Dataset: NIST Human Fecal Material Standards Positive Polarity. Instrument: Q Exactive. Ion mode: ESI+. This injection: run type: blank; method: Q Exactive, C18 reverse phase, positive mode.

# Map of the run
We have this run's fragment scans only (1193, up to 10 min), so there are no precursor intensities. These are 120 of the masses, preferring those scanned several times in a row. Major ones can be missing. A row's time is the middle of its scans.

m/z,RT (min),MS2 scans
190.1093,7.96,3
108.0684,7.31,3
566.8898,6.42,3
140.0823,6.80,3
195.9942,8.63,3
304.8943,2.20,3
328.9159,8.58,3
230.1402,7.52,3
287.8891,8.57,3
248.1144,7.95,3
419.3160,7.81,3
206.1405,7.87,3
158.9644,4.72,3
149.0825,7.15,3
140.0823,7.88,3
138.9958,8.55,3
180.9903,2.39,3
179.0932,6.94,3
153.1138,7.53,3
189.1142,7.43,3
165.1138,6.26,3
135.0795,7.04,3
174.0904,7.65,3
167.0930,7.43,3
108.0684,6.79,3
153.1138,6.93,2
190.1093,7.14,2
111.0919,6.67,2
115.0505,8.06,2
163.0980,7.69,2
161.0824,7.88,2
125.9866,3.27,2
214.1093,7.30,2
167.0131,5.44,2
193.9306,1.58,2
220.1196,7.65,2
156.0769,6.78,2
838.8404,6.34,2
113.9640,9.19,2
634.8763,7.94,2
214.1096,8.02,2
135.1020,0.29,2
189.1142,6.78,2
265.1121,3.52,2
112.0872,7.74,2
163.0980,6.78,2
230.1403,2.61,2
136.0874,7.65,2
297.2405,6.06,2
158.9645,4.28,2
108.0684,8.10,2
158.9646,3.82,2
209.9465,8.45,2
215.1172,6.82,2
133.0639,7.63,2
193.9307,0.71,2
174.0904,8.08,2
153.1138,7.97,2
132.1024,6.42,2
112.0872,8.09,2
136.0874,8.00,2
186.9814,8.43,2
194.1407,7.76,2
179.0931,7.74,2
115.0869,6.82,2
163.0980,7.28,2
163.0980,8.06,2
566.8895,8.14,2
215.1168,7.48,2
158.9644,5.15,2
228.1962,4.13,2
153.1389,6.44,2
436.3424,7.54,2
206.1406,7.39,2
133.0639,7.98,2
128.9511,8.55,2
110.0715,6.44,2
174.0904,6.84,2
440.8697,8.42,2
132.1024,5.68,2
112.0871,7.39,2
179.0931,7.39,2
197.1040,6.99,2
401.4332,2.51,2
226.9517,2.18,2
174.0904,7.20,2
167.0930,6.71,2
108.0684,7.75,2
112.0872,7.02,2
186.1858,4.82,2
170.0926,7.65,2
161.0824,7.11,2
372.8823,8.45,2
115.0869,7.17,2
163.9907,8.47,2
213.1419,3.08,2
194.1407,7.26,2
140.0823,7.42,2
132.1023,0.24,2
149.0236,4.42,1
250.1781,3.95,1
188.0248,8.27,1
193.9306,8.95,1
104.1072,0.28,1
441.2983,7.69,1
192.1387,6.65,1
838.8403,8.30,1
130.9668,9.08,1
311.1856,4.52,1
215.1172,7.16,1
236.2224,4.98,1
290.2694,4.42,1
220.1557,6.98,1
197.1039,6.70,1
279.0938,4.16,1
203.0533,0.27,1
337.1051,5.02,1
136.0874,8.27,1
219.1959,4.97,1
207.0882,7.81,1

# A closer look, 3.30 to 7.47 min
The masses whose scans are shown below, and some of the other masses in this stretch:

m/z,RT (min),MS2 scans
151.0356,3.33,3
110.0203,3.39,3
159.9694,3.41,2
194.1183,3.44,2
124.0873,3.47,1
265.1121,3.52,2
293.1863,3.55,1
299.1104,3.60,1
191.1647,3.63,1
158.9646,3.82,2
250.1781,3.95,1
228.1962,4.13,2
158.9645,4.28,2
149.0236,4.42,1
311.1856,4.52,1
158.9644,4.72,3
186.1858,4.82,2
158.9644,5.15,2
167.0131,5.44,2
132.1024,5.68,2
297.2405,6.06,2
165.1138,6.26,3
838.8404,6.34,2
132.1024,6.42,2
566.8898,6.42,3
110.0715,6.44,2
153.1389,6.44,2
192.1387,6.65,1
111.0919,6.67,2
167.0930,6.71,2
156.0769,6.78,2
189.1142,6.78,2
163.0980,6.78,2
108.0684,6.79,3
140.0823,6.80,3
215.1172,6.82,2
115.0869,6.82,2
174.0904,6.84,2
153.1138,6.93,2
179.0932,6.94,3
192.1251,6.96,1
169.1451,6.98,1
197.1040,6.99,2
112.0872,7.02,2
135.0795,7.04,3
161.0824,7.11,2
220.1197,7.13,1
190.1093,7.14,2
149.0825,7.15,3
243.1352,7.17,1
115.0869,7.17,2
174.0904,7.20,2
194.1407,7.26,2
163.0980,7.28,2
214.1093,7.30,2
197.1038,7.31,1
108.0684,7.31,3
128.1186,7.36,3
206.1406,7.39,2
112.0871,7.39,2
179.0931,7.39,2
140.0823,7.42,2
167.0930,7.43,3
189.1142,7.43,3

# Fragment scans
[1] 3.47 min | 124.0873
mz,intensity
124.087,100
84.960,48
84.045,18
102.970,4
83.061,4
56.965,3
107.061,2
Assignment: Best ion formula, uncertain: C6H10N3+. The call may need more than this one scan.

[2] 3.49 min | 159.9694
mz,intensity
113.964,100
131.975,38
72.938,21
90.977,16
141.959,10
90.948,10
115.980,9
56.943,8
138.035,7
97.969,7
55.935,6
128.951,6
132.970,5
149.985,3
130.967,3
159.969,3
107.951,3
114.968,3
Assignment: Likely inorganic or metal-containing ion.

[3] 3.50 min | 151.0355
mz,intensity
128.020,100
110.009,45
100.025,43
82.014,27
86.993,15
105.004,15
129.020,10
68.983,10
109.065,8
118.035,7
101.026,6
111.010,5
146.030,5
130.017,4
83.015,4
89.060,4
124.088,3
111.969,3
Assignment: Probably not a sample metabolite as such: magnesium adduct ion, MgC5H7N2O2+.

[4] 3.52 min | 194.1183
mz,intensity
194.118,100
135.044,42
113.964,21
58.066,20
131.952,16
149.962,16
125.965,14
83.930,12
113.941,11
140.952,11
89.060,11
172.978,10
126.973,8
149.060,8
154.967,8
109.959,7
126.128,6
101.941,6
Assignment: Composition C11H16NO2+; not identified further. A better scan would help confirm this.

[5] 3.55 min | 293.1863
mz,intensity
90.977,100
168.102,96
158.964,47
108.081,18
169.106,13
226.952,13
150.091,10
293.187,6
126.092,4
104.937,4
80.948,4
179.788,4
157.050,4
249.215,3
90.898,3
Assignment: Composition C16H25N2O3+; not identified further. A better scan would help confirm this. Much of the strong signal is not assigned to this ion.

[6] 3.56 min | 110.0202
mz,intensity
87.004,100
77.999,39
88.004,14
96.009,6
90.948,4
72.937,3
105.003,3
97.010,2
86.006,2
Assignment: Likely inorganic or metal-containing ion. A better scan would help confirm this.

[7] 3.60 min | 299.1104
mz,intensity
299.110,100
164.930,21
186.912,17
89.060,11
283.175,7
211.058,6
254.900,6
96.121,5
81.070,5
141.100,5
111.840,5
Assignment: Composition C12H20NaO7+; not identified further. A better scan would help confirm this.

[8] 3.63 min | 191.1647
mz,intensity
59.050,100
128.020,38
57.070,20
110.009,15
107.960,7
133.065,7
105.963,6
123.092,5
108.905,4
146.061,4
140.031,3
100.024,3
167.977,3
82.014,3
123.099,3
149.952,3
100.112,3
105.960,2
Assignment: C10H23O3+; most likely C10H22O3 as [M+H]+. No structure assigned. Class: Organooxygen compounds.
Peaks:
  57.070 = C4H9+
  59.050 = C3H7O+
Ranked candidates for C10H22O3 [M+H]+:
  1-(1-butoxypropan-2-yloxy)propan-2-ol, CCCCOCC(C)OCC(C)O, p=0.27
  2-(2-butoxypropoxy)propan-1-ol, CCCCOC(C)COC(C)CO, p=0.05
  3-(3-butoxypropoxy)propan-1-ol, CCCCOCCCOCCCO (in silico), p=0.03
  1-(2-butoxypropoxy)propan-2-ol, CCCCOC(C)COCC(C)O, p=0.03
  something else, p=0.62

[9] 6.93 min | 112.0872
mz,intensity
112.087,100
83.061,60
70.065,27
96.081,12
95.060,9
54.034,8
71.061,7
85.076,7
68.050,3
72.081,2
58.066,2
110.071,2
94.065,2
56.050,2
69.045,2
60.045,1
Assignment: Composition C5H10N3+; not identified further.
Peaks:
  54.034 = C3H4N+ (C2H6N2 lost)
  68.050 = C4H6N+ (CH4N2 lost)
  70.065 = C4H8N+ (CH2N2 lost)
  71.061 = C3H7N2+ (C2H3N lost)
  83.061 = C4H7N2+ (CH3N lost)
  85.076 = C4H9N2+ (HCN lost)
  95.060 = C5H7N2+ (NH3 lost)
  112.087 = precursor

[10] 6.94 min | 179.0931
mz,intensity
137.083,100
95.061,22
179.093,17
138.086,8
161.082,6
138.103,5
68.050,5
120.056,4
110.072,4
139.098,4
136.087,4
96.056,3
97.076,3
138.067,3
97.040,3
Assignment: Composition C8H11N4O+; not identified further.
Peaks:
  68.050 = C4H6N+
  95.061 = C5H7N2+ (C3H4N2O lost)
  110.072 = C5H8N3+ (C3H3NO lost)
  120.056 = C6H6N3+ (C2H5NO lost)
  137.083 = C6H9N4+ (C2H2O lost)
  161.082 = C8H9N4+ (H2O lost)
  179.093 = precursor

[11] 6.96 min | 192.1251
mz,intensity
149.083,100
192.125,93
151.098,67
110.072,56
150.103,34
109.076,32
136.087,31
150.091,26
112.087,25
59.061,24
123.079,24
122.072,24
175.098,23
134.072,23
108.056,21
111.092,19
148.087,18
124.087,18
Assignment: Composition C9H14N5+; not identified further.
Peaks:
  59.061 = C2H7N2+
  108.056 = C5H6N3+ (C4H8N2 lost)
  109.076 = C6H9N2+ (C3H5N3 lost)
  110.072 = C5H8N3+ (C4H6N2 lost)
  111.092 = C6H11N2+ (C3H3N3 lost)
  112.087 = C5H10N3+ (C4H4N2 lost)
  122.072 = C6H8N3+ (C3H6N2 lost)
  123.079 = C6H9N3+•
  124.087 = C6H10N3+ (C3H4N2 lost)
  134.072 = C7H8N3+ (C2H6N2 lost)
  136.087 = C7H10N3+ (C2H4N2 lost)
  148.087 = C8H10N3+ (CH4N2 lost)
  149.083 = C7H9N4+ (C2H5N lost)
  150.091 = C7H10N4+•
  150.103 = C8H12N3+ (CH2N2 lost)
  151.098 = C7H11N4+ (C2H3N lost)
  175.098 = C9H11N4+ (NH3 lost)
  192.125 = precursor

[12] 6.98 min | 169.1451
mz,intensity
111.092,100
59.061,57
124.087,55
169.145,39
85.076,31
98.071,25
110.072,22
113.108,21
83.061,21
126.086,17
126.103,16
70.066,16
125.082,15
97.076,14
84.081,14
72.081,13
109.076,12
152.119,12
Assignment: Composition C8H17N4+; not identified further.
Peaks:
  59.061 = C2H7N2+
  70.066 = C4H8N+ (C4H9N3 lost)
  72.081 = C4H10N+ (C4H7N3 lost)
  83.061 = C4H7N2+ (C4H10N2 lost)
  84.081 = C5H10N+ (C3H7N3 lost)
  85.076 = C4H9N2+ (C4H8N2 lost)
  97.076 = C5H9N2+ (C3H8N2 lost)
  98.071 = C4H8N3+ (C4H9N lost)
  109.076 = C6H9N2+ (C2H8N2 lost)
  110.072 = C5H8N3+ (C3H9N lost)
  111.092 = C6H11N2+ (C2H6N2 lost)
  113.108 = C6H13N2+ (C2H4N2 lost)
  124.087 = C6H10N3+ (C2H7N lost)
  125.082 = C5H9N4+ (C3H8 lost)
  126.103 = C6H12N3+ (C2H5N lost)
  152.119 = C8H14N3+ (NH3 lost)
  169.145 = precursor

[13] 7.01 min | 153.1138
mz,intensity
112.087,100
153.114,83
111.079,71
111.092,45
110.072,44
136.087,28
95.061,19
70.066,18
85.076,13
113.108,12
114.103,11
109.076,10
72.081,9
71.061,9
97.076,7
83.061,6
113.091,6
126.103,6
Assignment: Composition C7H13N4+; not identified further.
Peaks:
  70.066 = C4H8N+ (C3H5N3 lost)
  71.061 = C3H7N2+ (C4H6N2 lost)
  72.081 = C4H10N+ (C3H3N3 lost)
  83.061 = C4H7N2+ (C3H6N2 lost)
  85.076 = C4H9N2+ (C3H4N2 lost)
  95.061 = C5H7N2+ (C2H6N2 lost)
  97.076 = C5H9N2+ (C2H4N2 lost)
  109.076 = C6H9N2+ (CH4N2 lost)
  110.072 = C5H8N3+ (C2H5N lost)
  111.092 = C6H11N2+ (CH2N2 lost)
  112.087 = C5H10N3+ (C2H3N lost)
  113.108 = C6H13N2+ (CN2 lost)
  114.103 = C5H12N3+ (C2HN lost)
  126.103 = C6H12N3+ (HCN lost)
  136.087 = C7H10N3+ (NH3 lost)
  153.114 = precursor

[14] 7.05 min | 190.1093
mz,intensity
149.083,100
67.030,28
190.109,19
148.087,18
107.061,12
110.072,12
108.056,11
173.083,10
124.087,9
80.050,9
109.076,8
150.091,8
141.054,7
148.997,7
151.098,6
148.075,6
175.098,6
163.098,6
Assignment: Composition C9H12N5+; not identified further.
Peaks:
  67.030 = C3H3N2+
  80.050 = C5H6N+
  107.061 = C6H7N2+ (C3H5N3 lost)
  108.056 = C5H6N3+ (C4H6N2 lost)
  109.076 = C6H9N2+ (C3H3N3 lost)
  110.072 = C5H8N3+ (C4H4N2 lost)
  124.087 = C6H10N3+ (C3H2N2 lost)
  148.087 = C8H10N3+ (CH2N2 lost)
  149.083 = C7H9N4+ (C2H3N lost)
  151.098 = C7H11N4+ (C2HN lost)
  163.098 = C8H11N4+ (HCN lost)
  173.083 = C9H9N4+ (NH3 lost)
  190.109 = precursor

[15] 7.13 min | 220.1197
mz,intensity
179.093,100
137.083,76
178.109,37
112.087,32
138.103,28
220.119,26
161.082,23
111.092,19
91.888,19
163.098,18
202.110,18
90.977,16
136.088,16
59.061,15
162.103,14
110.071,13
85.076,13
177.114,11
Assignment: Best ion formula, uncertain: C10H14N5O+.
Peaks:
  59.061 = C2H7N2+
  85.076 = C4H9N2+
  110.071 = C5H8N3+
  111.092 = C6H11N2+
  112.087 = C5H10N3+
  136.088 = C7H10N3+ (C3H4N2O lost)
  137.083 = C6H9N4+ (C4H5NO lost)
  138.103 = C7H12N3+ (C3H2N2O lost)
  161.082 = C8H9N4+ (C2H5NO lost)
  162.103 = C9H12N3+ (CH2N2O lost)
  163.098 = C8H11N4+ (C2H3NO lost)
  178.109 = C8H12N5+ (C2H2O lost)
  179.093 = C8H11N4O+ (C2H3N lost)
  202.110 = C10H12N5+ (H2O lost)
  220.119 = precursor

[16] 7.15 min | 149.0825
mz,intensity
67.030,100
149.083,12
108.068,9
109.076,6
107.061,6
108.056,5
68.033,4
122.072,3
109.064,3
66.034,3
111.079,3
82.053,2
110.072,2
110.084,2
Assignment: Composition C7H9N4+; not identified further.
Peaks:
  67.030 = C3H3N2+ (C4H6N2 lost)
  107.061 = C6H7N2+ (CH2N2 lost)
  108.056 = C5H6N3+ (C2H3N lost)
  109.076 = C6H9N2+ (CN2 lost)
  149.083 = precursor

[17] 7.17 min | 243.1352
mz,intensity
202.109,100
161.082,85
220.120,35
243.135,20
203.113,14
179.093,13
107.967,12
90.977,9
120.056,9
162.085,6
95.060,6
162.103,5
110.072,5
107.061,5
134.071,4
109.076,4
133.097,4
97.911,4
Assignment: Composition C12H15N6+; not identified further. This ion alone may not settle the call.
Peaks:
  95.060 = C5H7N2+
  107.061 = C6H7N2+
  109.076 = C6H9N2+
  110.072 = C5H8N3+
  120.056 = C6H6N3+
  134.071 = C7H8N3+
  161.082 = C8H9N4+ (C4H6N2 lost)
  162.103 = C9H12N3+ (C3H3N3 lost)
  202.109 = C10H12N5+ (C2H3N lost)
  243.135 = precursor

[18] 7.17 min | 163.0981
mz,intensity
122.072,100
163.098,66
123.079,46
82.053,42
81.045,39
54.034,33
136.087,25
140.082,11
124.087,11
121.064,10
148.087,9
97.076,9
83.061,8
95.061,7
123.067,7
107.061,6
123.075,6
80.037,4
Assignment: Composition C8H11N4+; not identified further.
Peaks:
  54.034 = C3H4N+
  81.045 = C4H5N2+ (C4H6N2 lost)
  83.061 = C4H7N2+ (C4H4N2 lost)
  95.061 = C5H7N2+ (C3H4N2 lost)
  97.076 = C5H9N2+ (C3H2N2 lost)
  107.061 = C6H7N2+ (C2H4N2 lost)
  122.072 = C6H8N3+ (C2H3N lost)
  123.067 = C5H7N4+ (C3H4 lost)
  123.079 = C6H9N3+•
  124.087 = C6H10N3+ (C2HN lost)
  136.087 = C7H10N3+ (HCN lost)
  163.098 = precursor

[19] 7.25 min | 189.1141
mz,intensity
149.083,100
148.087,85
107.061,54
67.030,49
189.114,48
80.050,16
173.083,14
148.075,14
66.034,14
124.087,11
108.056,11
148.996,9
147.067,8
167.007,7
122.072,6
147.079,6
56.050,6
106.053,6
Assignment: Best ion formula, uncertain: C10H13N4+.
Peaks:
  56.050 = C3H6N+
  66.034 = C4H4N+
  67.030 = C3H3N2+
  80.050 = C5H6N+
  107.061 = C6H7N2+ (C4H6N2 lost)
  108.056 = C5H6N3+ (C5H7N lost)
  122.072 = C6H8N3+ (C4H5N lost)
  124.087 = C6H10N3+ (C4H3N lost)
  147.067 = C7H7N4+ (C3H6 lost)
  148.075 = C7H8N4+•
  148.087 = C8H10N3+ (C2H3N lost)
  149.083 = C7H9N4+ (C3H4 lost)
  173.083 = C9H9N4+ (CH4 lost)
  189.114 = precursor

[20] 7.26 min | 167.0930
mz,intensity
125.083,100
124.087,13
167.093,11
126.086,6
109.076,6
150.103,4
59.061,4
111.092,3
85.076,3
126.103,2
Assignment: C7H11N4O+; most likely C7H10N4O as [M+H]+. No structure assigned. Class: Organonitrogen compounds.
Peaks:
  109.076 = C6H9N2+ (CH2N2O lost)
  124.087 = C6H10N3+ (HNCO lost)
  125.083 = C5H9N4+ (C2H2O lost)
  167.093 = precursor
Ranked candidates for C7H10N4O [M+H]+:
  CC(=O)Nc1nc(C)nc(C)n1 (in silico), p=0.06
  CC(=O)Nc1nnc(C)c(C)n1 (in silico), p=0.05
  N-[6-(methylamino)pyrimidin-4-yl]acetamide, CNc1cc(NC(C)=O)ncn1, p=0.04
  something else, p=0.85

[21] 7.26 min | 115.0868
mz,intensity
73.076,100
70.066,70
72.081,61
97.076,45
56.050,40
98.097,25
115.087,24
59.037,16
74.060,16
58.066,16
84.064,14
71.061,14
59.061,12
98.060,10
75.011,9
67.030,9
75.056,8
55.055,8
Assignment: C5H11N2O+; most likely C5H10N2O as [M+H]+. No structure assigned.
Peaks:
  55.055 = C4H7+ (CH4N2O lost)
  56.050 = C3H6N+ (C2H5NO lost)
  58.066 = C3H8N+ (C2H3NO lost)
  59.061 = C2H7N2+ (C3H4O lost)
  67.030 = C3H3N2+
  70.066 = C4H8N+ (CH3NO lost)
  71.061 = C3H7N2+ (C2H4O lost)
  72.081 = C4H10N+ (HNCO lost)
  73.076 = C3H9N2+ (C2H2O lost)
  74.060 = C3H8NO+ (C2H3N lost)
  75.056 = C2H7N2O+ (C3H4 lost)
  97.076 = C5H9N2+ (H2O lost)
  98.060 = C5H8NO+ (NH3 lost)
  115.087 = precursor

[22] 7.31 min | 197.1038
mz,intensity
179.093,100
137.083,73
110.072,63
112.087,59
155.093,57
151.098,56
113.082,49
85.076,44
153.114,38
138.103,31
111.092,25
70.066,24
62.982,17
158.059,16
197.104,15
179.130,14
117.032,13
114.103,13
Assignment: C8H13N4O2+; most likely C8H12N4O2 as [M+H]+. No structure assigned.
Peaks:
  70.066 = C4H8N+
  85.076 = C4H9N2+
  110.072 = C5H8N3+ (C3H5NO2 lost)
  111.092 = C6H11N2+ (C2H2N2O2 lost)
  112.087 = C5H10N3+ (C3H3NO2 lost)
  113.082 = C4H9N4+ (C4H4O2 lost)
  114.103 = C5H12N3+ (C3HNO2 lost)
  137.083 = C6H9N4+ (C2H4O2 lost)
  138.103 = C7H12N3+ (CHNO2 lost)
  151.098 = C7H11N4+ (CH2O2 lost)
  153.114 = C7H13N4+ (CO2 lost)
  155.093 = C6H11N4O+ (C2H2O lost)
  179.093 = C8H11N4O+ (H2O lost)
  197.104 = precursor

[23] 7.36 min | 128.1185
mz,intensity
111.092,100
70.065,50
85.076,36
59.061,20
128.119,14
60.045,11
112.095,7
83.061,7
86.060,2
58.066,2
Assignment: Composition C6H14N3+; not identified further.
Peaks:
  59.061 = C2H7N2+ (C4H7N lost)
  70.065 = C4H8N+ (C2H6N2 lost)
  83.061 = C4H7N2+ (C2H7N lost)
  85.076 = C4H9N2+ (C2H5N lost)
  111.092 = C6H11N2+ (NH3 lost)
  128.119 = precursor
Ranked candidates for C6H13N3 [M+H]+:
  2-(2-methyl-4,5-dihydroimidazol-1-yl)ethanamine, CC1=NCCN1CCN, p=0.10
  something else, p=0.90

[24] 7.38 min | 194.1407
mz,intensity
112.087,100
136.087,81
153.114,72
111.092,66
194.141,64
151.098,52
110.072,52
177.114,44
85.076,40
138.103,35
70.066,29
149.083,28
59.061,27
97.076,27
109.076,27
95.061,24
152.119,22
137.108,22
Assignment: Composition C9H16N5+; not identified further.
Peaks:
  59.061 = C2H7N2+
  70.066 = C4H8N+
  85.076 = C4H9N2+
  95.061 = C5H7N2+ (C4H9N3 lost)
  97.076 = C5H9N2+ (C4H7N3 lost)
  109.076 = C6H9N2+ (C3H7N3 lost)
  110.072 = C5H8N3+ (C4H8N2 lost)
  111.092 = C6H11N2+ (C3H5N3 lost)
  112.087 = C5H10N3+ (C4H6N2 lost)
  136.087 = C7H10N3+ (C2H6N2 lost)
  137.108 = C8H13N2+ (CH3N3 lost)
  138.103 = C7H12N3+ (C2H4N2 lost)
  149.083 = C7H9N4+ (C2H7N lost)
  151.098 = C7H11N4+ (C2H5N lost)
  152.119 = C8H14N3+ (CH2N2 lost)
  153.114 = C7H13N4+ (C2H3N lost)
  194.141 = precursor

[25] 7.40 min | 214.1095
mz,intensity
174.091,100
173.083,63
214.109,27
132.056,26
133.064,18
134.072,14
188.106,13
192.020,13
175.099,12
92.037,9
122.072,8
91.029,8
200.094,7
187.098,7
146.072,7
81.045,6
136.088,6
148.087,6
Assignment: Composition C11H12N5+; not identified further.
Peaks:
  81.045 = C4H5N2+
  91.029 = C5H3N2+
  122.072 = C6H8N3+ (C5H4N2 lost)
  132.056 = C7H6N3+ (C4H6N2 lost)
  133.064 = C7H7N3+•
  134.072 = C7H8N3+ (C4H4N2 lost)
  136.088 = C7H10N3+ (C4H2N2 lost)
  146.072 = C8H8N3+ (C3H4N2 lost)
  148.087 = C8H10N3+ (C3H2N2 lost)
  173.083 = C9H9N4+ (C2H3N lost)
  174.091 = C9H10N4+•
  175.099 = C9H11N4+ (C2HN lost)
  187.098 = C10H11N4+ (HCN lost)
  188.106 = C10H12N4+•
  200.094 = C10H10N5+ (CH2 lost)
  214.109 = precursor

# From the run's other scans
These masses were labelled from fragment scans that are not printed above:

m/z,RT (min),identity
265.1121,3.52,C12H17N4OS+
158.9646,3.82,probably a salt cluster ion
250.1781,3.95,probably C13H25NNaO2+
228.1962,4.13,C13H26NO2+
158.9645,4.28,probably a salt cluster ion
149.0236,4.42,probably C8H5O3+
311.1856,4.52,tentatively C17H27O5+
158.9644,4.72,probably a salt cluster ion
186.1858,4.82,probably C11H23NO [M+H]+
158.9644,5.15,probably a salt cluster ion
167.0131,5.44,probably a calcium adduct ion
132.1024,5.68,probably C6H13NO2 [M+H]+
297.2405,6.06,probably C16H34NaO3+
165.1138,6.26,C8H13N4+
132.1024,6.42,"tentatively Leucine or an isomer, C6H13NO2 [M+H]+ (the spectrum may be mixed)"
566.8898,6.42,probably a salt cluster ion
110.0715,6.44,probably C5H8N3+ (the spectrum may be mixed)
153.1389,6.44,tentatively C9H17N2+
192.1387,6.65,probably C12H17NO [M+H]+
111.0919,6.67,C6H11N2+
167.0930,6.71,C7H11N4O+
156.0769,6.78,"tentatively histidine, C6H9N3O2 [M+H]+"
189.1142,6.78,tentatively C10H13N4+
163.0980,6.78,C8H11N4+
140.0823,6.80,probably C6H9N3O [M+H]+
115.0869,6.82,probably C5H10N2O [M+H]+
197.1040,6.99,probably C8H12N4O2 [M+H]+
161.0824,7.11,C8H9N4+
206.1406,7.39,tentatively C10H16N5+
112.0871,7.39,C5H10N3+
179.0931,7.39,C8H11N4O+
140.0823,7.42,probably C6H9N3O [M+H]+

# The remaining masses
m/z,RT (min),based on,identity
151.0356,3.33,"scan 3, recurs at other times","probably a magnesium adduct ion (perhaps background, or a peak's tail)"
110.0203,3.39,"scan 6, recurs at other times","probably an inorganic or metal-containing ion (perhaps background, or a peak's tail)"
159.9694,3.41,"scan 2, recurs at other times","probably an inorganic or metal-containing ion (perhaps background, or a peak's tail)"
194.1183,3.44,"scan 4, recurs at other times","probably C11H16NO2+ (perhaps background, or a peak's tail)"
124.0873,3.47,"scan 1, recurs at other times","tentatively C6H10N3+ (perhaps background, or a peak's tail)"
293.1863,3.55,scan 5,probably C16H25N2O3+ (the spectrum may be mixed)
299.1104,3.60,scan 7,probably C12H20NaO7+
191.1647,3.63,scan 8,probably C10H22O3 [M+H]+
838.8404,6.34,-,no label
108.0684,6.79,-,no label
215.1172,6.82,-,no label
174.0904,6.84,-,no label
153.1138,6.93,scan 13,C7H13N4+
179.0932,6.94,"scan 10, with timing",probably [M+H-H2O]+ of the molecule that gives 197.1040 (C8H12N4O2)
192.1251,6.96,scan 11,C9H14N5+
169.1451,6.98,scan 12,C8H17N4+
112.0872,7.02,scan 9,C5H10N3+
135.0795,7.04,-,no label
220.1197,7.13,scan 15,tentatively C10H14N5O+
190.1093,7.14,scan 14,C9H12N5+
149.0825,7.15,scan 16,C7H9N4+
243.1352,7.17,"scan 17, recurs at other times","probably C12H15N6+ (perhaps background, or a peak's tail)"
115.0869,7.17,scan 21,probably C5H10N2O [M+H]+
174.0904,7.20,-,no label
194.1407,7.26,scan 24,C9H16N5+
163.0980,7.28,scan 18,C8H11N4+
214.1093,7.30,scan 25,C11H12N5+
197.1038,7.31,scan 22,probably C8H12N4O2 [M+H]+
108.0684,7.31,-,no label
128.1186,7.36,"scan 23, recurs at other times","C6H14N3+ (perhaps background, or a peak's tail)"
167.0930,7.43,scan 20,probably C7H10N4O [M+H]+
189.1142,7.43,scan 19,tentatively C10H13N4+

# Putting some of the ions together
- At 6.99 min, 2 masses probably come from one molecule, C8H12N4O2: 197.1040 [M+H]+ and 179.0932 [M+H-H2O]+.